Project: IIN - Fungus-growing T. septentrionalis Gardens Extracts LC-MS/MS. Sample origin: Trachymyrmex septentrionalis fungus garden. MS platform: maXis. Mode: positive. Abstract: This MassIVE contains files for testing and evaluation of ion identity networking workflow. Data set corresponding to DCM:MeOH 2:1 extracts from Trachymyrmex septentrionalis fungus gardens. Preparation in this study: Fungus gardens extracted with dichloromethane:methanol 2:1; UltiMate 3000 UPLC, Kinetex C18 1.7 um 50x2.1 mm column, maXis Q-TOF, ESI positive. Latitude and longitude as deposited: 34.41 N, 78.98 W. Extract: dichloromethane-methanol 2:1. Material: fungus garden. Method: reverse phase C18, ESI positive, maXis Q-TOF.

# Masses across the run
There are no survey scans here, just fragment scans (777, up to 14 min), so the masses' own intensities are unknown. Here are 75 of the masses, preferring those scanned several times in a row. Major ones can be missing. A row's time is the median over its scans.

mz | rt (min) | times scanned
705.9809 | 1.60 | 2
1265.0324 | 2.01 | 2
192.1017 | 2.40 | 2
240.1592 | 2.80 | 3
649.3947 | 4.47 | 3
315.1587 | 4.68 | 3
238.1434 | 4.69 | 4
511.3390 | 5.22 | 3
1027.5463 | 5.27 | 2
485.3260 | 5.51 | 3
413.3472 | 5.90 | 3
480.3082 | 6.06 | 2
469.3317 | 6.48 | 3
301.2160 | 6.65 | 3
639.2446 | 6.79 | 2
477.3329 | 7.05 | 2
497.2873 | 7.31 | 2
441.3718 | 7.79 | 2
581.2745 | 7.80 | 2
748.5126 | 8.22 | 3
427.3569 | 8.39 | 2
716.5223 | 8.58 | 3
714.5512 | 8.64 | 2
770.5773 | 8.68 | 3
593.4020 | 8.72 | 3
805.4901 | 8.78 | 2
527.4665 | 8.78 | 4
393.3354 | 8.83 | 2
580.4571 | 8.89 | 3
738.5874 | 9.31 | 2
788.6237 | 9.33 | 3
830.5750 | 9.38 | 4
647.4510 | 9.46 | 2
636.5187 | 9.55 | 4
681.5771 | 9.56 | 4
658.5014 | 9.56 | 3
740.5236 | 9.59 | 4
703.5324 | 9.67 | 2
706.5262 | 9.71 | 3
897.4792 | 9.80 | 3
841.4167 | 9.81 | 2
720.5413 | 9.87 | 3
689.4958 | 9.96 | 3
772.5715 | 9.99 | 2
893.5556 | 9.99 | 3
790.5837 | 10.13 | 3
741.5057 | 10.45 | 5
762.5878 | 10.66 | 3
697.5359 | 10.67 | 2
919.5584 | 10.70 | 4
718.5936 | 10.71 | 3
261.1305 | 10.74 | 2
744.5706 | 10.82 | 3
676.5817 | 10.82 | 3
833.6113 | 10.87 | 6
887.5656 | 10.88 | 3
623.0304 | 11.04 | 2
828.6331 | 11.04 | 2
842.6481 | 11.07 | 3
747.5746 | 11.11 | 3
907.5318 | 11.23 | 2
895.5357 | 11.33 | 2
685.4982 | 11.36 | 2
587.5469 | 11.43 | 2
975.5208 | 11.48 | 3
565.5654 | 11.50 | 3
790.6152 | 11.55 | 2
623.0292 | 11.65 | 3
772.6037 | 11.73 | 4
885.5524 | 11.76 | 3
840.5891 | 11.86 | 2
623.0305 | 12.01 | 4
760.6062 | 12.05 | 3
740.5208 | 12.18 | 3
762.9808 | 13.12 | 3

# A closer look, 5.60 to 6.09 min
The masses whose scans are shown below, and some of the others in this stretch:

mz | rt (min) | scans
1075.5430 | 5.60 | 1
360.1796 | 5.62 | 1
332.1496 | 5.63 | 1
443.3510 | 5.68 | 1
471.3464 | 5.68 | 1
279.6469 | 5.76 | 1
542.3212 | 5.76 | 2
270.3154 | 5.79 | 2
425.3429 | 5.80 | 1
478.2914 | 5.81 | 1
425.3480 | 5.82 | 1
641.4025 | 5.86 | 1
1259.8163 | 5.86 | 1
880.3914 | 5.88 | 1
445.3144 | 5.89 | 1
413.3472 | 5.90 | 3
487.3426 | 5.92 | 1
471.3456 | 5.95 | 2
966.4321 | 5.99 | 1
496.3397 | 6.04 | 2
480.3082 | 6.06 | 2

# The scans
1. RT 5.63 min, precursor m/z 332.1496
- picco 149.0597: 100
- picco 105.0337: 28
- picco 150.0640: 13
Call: Best structure, with high confidence: Diethylene glycol dibenzoate, O=C(OCCOCCOC(=O)c1ccccc1)c1ccccc1 (C18H18O5, [M+NH4]+).
Fragment ions: m/z 105.0337 C7H5O+ benzoyl; m/z 149.0597 C9H9O2+ (piece *CCOC(=O)c1ccccc1)
Chance of each structure for C18H18O5 [M+NH4]+: 0.97 Diethylene glycol dibenzoate, O=C(OCCOCCOC(=O)c1ccccc1)c1ccccc1; 0.03 none of these

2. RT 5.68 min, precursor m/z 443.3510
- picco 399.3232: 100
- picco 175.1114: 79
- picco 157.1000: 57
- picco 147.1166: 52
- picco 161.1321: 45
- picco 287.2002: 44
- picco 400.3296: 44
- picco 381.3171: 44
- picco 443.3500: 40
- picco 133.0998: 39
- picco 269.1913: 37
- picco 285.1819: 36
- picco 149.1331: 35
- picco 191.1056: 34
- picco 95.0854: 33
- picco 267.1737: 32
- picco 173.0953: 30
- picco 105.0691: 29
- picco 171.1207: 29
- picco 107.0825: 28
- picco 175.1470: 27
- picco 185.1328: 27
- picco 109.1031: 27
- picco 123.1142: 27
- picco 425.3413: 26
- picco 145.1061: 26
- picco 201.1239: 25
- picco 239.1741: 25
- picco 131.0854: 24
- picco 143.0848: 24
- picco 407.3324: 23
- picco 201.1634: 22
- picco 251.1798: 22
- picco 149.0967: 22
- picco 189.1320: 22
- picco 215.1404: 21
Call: The ion is C29H47O3+. Likely class: Steroids and steroid derivatives.
Fragment ions: m/z 95.0854 C7H11+; m/z 105.0691 C8H9+; m/z 131.0854 C10H11+; m/z 133.0998 C10H13+; m/z 143.0848 C11H11+; m/z 147.1166 C11H15+; m/z 149.0967 C10H13O+; m/z 149.1331 C11H17+; m/z 157.1000 C12H13+; m/z 161.1321 C12H17+; m/z 173.0953 C12H13O+; m/z 175.1114 C12H15O+; m/z 175.1470 C13H19+; m/z 185.1328 C14H17+; m/z 191.1056 C12H15O2+; m/z 201.1634 C15H21+; m/z 269.1913 C19H25O+; m/z 287.2002 C19H27O2+; m/z 381.3171 C27H41O+; m/z 399.3232 C27H43O2+; m/z 407.3324 C29H43O+; m/z 425.3413 C29H45O2+; m/z 443.3500 C29H47O3+ precursor

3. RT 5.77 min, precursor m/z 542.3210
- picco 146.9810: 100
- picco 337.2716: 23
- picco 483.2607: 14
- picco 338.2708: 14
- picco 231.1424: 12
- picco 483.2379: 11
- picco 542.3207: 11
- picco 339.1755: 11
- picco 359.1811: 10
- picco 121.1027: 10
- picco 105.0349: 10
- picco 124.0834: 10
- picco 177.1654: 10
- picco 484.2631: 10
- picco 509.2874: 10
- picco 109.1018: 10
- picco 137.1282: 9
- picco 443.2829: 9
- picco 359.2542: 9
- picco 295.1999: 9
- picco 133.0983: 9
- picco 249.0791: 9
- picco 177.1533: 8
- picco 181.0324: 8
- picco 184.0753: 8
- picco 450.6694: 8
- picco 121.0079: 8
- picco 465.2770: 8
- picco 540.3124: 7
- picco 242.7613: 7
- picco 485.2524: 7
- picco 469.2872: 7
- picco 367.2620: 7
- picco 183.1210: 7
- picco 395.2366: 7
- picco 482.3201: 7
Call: Best ion formula, uncertain: C26H50NNaO7P+. Likely class: Glycerophospholipids.
Fragment ions: m/z 109.1018 C8H13+; m/z 146.9810 C2H5NaO4P+; m/z 184.0753 C12H10NO+; m/z 359.2542 C21H36NaO3+; m/z 542.3207 C26H50NNaO7P+ precursor

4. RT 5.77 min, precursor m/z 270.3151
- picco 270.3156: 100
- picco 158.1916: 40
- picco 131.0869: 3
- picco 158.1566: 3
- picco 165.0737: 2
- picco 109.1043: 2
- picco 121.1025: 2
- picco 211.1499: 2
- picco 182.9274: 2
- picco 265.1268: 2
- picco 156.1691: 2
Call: The ion is C18H40N+.
Fragment ions: m/z 158.1916 C10H24N+; m/z 270.3156 C18H40N+ precursor

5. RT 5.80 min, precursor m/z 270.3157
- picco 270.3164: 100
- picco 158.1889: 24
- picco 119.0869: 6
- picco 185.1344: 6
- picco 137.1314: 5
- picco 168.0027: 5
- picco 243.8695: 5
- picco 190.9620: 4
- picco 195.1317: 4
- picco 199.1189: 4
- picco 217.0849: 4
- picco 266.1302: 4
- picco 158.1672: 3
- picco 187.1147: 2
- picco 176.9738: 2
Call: Best ion formula, uncertain: C18H40N+.

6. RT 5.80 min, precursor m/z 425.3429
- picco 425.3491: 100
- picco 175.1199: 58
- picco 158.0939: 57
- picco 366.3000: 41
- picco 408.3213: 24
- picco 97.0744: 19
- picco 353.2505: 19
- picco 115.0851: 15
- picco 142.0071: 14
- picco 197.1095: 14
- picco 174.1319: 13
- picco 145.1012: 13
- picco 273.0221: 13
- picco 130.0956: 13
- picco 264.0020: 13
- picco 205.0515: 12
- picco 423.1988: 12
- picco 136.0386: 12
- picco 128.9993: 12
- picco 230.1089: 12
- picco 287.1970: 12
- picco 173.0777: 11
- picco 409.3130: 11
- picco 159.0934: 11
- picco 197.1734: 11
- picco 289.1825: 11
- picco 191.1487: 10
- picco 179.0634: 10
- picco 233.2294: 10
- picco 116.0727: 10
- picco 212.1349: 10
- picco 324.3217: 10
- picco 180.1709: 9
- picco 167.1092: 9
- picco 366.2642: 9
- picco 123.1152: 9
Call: Fragments with one fitting formula: 145.1012 C11H13+, 115.0851 C5H11N2O+.

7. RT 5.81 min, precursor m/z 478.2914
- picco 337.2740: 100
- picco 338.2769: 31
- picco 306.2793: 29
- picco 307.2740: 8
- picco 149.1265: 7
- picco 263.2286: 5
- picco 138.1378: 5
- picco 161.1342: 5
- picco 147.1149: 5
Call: lysophosphatidylethanolamine; LPE 18:2; C23H44NO7P; [M+H]+.
Fragment ions: m/z 306.2793 C20H36NO+; m/z 337.2740 C21H37O3+

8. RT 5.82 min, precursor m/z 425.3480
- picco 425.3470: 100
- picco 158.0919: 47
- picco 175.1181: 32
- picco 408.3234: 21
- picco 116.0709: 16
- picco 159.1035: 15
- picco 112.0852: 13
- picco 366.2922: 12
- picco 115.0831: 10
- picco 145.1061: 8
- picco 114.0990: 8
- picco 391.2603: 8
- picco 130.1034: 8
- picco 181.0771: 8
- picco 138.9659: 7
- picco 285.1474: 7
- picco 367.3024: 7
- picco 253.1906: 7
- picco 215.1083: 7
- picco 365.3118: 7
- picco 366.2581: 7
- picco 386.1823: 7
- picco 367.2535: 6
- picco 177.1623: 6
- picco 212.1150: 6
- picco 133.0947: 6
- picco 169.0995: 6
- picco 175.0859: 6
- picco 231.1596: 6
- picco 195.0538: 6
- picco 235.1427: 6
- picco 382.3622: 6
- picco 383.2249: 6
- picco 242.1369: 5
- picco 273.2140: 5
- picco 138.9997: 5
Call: C23H45N4O3+; most likely C23H44N4O3 as [M+H]+. No structure assigned.
Fragment ions: m/z 116.0709 C5H10NO2+; m/z 158.0919 C6H12N3O2+; m/z 175.0859 C10H11N2O+; m/z 175.1181 C6H15N4O2+; m/z 177.1623 C13H21+; m/z 181.0771 C12H9N2+; m/z 215.1083 C14H15O2+; m/z 231.1596 C13H19N4+; m/z 253.1906 C14H25N2O2+; m/z 408.3234 C23H42N3O3+; m/z 425.3470 C23H45N4O3+ precursor

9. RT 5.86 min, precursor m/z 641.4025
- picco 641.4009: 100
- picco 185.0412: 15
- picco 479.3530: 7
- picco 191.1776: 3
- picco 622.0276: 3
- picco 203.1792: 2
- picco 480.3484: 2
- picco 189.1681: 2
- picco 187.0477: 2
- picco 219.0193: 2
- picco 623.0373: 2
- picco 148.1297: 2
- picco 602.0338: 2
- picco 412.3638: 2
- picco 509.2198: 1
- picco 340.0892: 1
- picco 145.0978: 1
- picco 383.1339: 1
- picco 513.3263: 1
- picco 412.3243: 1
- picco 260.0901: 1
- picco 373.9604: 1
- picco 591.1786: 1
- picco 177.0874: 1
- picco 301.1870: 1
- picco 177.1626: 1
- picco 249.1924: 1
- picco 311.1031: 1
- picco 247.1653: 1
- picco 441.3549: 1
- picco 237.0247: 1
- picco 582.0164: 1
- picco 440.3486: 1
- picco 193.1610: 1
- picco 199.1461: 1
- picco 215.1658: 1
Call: Best ion formula, uncertain: C36H58NaO8+.
Fragment ions: m/z 177.0874 C9H14NaO2+; m/z 185.0412 C6H10NaO5+; m/z 203.1792 C15H23+; m/z 215.1658 C12H23O3+; m/z 247.1653 C14H24NaO2+; m/z 641.4009 C36H58NaO8+ precursor

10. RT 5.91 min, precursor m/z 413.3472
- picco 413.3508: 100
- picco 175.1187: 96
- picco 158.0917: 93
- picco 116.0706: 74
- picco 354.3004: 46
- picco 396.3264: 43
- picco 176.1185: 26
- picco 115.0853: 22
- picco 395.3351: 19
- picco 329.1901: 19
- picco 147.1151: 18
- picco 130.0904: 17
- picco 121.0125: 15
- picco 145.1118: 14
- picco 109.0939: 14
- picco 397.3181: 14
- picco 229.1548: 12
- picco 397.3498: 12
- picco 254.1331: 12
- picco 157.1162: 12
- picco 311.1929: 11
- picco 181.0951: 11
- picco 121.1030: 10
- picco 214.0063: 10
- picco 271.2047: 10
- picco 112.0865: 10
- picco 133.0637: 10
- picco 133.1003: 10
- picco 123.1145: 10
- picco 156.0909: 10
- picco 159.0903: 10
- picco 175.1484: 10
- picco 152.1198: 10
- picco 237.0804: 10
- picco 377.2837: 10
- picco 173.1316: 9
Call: C22H45N4O3+; most likely C22H44N4O3 as [M+H]+. No structure assigned.
Fragment ions: m/z 112.0865 C5H10N3+; m/z 115.0853 C5H11N2O+; m/z 116.0706 C5H10NO2+; m/z 133.0637 C9H9O+; m/z 133.1003 C10H13+; m/z 158.0917 C6H12N3O2+; m/z 159.0903 C10H11N2+; m/z 173.1316 C13H17+; m/z 175.1187 C6H15N4O2+; m/z 175.1484 C13H19+; m/z 176.1185 C10H14N3+; m/z 229.1548 C11H21N2O3+; m/z 354.3004 C21H40NO3+; m/z 395.3351 C22H43N4O2+; m/z 397.3181 C21H41N4O3+; m/z 413.3508 C22H45N4O3+ precursor
Chance of each structure for C22H44N4O3 [M+H]+: 0.18 C16:0 N-Acyl Arginine, CCCCCCCCCCCCCCCC(=O)NC(CCCN=C(N)N)C(=O)O; 0.82 none of these

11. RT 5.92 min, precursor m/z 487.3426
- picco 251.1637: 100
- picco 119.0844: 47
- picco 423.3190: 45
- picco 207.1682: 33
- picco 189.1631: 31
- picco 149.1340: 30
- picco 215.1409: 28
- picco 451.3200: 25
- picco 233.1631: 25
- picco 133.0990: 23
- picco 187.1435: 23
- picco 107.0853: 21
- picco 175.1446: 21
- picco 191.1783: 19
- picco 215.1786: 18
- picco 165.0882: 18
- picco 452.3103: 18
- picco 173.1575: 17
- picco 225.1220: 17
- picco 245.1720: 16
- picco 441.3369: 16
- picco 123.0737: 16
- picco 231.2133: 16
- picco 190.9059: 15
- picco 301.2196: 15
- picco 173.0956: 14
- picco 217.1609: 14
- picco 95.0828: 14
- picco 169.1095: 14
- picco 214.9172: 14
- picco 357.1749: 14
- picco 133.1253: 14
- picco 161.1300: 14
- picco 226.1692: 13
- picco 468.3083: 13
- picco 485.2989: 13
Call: The ion is C30H47O5+. Much of the strong signal is not assigned to this ion.

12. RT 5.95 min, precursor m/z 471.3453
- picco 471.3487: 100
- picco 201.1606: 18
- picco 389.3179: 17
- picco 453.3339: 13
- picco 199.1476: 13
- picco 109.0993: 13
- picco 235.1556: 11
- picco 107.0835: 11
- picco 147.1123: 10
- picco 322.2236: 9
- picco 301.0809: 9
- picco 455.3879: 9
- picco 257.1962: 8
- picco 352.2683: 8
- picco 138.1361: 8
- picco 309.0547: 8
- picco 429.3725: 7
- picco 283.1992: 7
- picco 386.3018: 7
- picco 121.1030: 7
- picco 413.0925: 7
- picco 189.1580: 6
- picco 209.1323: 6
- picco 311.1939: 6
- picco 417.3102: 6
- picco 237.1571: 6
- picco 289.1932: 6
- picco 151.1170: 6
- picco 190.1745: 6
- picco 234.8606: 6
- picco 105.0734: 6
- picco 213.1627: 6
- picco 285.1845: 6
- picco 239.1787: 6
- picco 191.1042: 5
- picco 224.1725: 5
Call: The ion is C30H47O4+. A better scan would help confirm this.

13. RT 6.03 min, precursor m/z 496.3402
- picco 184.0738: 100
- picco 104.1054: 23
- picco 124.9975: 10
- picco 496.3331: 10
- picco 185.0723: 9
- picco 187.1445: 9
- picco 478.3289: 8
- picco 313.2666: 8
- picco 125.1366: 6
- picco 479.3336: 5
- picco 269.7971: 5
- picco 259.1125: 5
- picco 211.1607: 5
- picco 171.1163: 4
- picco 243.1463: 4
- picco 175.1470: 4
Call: Level 3: LPC 16:0 | C24H50NO7P | [M+H]+.
Fragment ions: m/z 171.1163 C13H15+; m/z 175.1470 C13H19+; m/z 184.0738 C5H15NO4P+; m/z 478.3289 C24H49NO6P+

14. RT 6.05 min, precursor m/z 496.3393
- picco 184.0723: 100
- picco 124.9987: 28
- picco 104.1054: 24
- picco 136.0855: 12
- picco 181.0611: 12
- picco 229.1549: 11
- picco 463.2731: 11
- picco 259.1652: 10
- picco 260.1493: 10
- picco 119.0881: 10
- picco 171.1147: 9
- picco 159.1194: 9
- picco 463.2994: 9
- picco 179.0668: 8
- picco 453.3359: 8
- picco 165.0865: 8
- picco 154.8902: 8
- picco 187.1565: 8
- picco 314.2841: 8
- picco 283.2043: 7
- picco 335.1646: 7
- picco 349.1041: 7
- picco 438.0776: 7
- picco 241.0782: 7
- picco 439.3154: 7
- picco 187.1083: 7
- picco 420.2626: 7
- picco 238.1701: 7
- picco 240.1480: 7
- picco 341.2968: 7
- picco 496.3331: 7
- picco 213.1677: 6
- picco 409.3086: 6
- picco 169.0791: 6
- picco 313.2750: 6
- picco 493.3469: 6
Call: [M+H]+ of LPC 16:0, C24H50NO7P (rule-based lipid annotation).
Fragment ions: m/z 124.9987 C2H6O4P+; m/z 181.0611 C6H14O4P+; m/z 184.0723 C5H15NO4P+; m/z 283.2043 C13H32O4P+; m/z 313.2750 C19H37O3+; m/z 314.2841 C22H36N+; m/z 409.3086 C21H46O5P+; m/z 439.3154 C22H48O6P+; m/z 453.3359 C23H50O6P+

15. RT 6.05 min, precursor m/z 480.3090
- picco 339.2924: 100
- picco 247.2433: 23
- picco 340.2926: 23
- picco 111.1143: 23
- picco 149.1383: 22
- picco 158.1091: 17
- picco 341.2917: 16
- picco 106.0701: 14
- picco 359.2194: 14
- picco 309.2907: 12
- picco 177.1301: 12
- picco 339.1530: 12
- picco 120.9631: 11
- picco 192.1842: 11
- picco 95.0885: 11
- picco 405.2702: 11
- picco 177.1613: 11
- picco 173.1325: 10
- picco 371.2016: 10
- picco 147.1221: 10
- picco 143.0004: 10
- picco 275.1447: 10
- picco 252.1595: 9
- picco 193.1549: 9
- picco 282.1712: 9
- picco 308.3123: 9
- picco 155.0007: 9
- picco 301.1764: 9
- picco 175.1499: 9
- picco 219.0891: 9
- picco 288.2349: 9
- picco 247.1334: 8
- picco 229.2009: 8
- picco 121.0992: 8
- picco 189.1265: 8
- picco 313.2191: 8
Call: [M+H]+ of LPE 18:1, C23H46NO7P (rule-based lipid annotation).
Fragment ions: m/z 173.1325 C13H17+; m/z 189.1265 C13H17O+; m/z 247.1334 C15H19O3+; m/z 247.2433 C18H31+; m/z 252.1595 C14H22NO3+; m/z 301.1764 C12H30O6P+; m/z 359.2194 C15H36O7P+

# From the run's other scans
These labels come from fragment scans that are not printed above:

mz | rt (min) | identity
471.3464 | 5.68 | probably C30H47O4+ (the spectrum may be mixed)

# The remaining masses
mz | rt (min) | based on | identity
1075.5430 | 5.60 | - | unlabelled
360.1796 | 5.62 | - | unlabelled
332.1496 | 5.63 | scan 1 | Diethylene glycol dibenzoate, C18H18O5 [M+NH4]+, usually a lab contaminant
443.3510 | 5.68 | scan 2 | C29H47O3+
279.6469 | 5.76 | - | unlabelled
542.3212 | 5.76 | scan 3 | tentatively C26H50NNaO7P+
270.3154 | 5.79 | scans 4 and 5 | C18H40N+
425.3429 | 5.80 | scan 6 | unlabelled
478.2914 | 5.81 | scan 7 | LPE 18:2, C23H44NO7P [M+H]+
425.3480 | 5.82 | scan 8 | probably C23H44N4O3 [M+H]+
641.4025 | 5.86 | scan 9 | tentatively C36H58NaO8+
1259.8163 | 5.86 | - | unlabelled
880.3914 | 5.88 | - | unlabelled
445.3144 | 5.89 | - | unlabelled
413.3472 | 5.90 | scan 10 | probably C22H44N4O3 [M+H]+
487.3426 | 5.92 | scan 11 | probably C30H47O5+ (the spectrum may be mixed)
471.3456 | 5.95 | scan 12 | probably C30H47O4+
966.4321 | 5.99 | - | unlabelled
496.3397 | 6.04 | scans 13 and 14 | LPC 16:0, C24H50NO7P [M+H]+
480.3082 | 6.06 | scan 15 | LPE 18:1, C23H46NO7P [M+H]+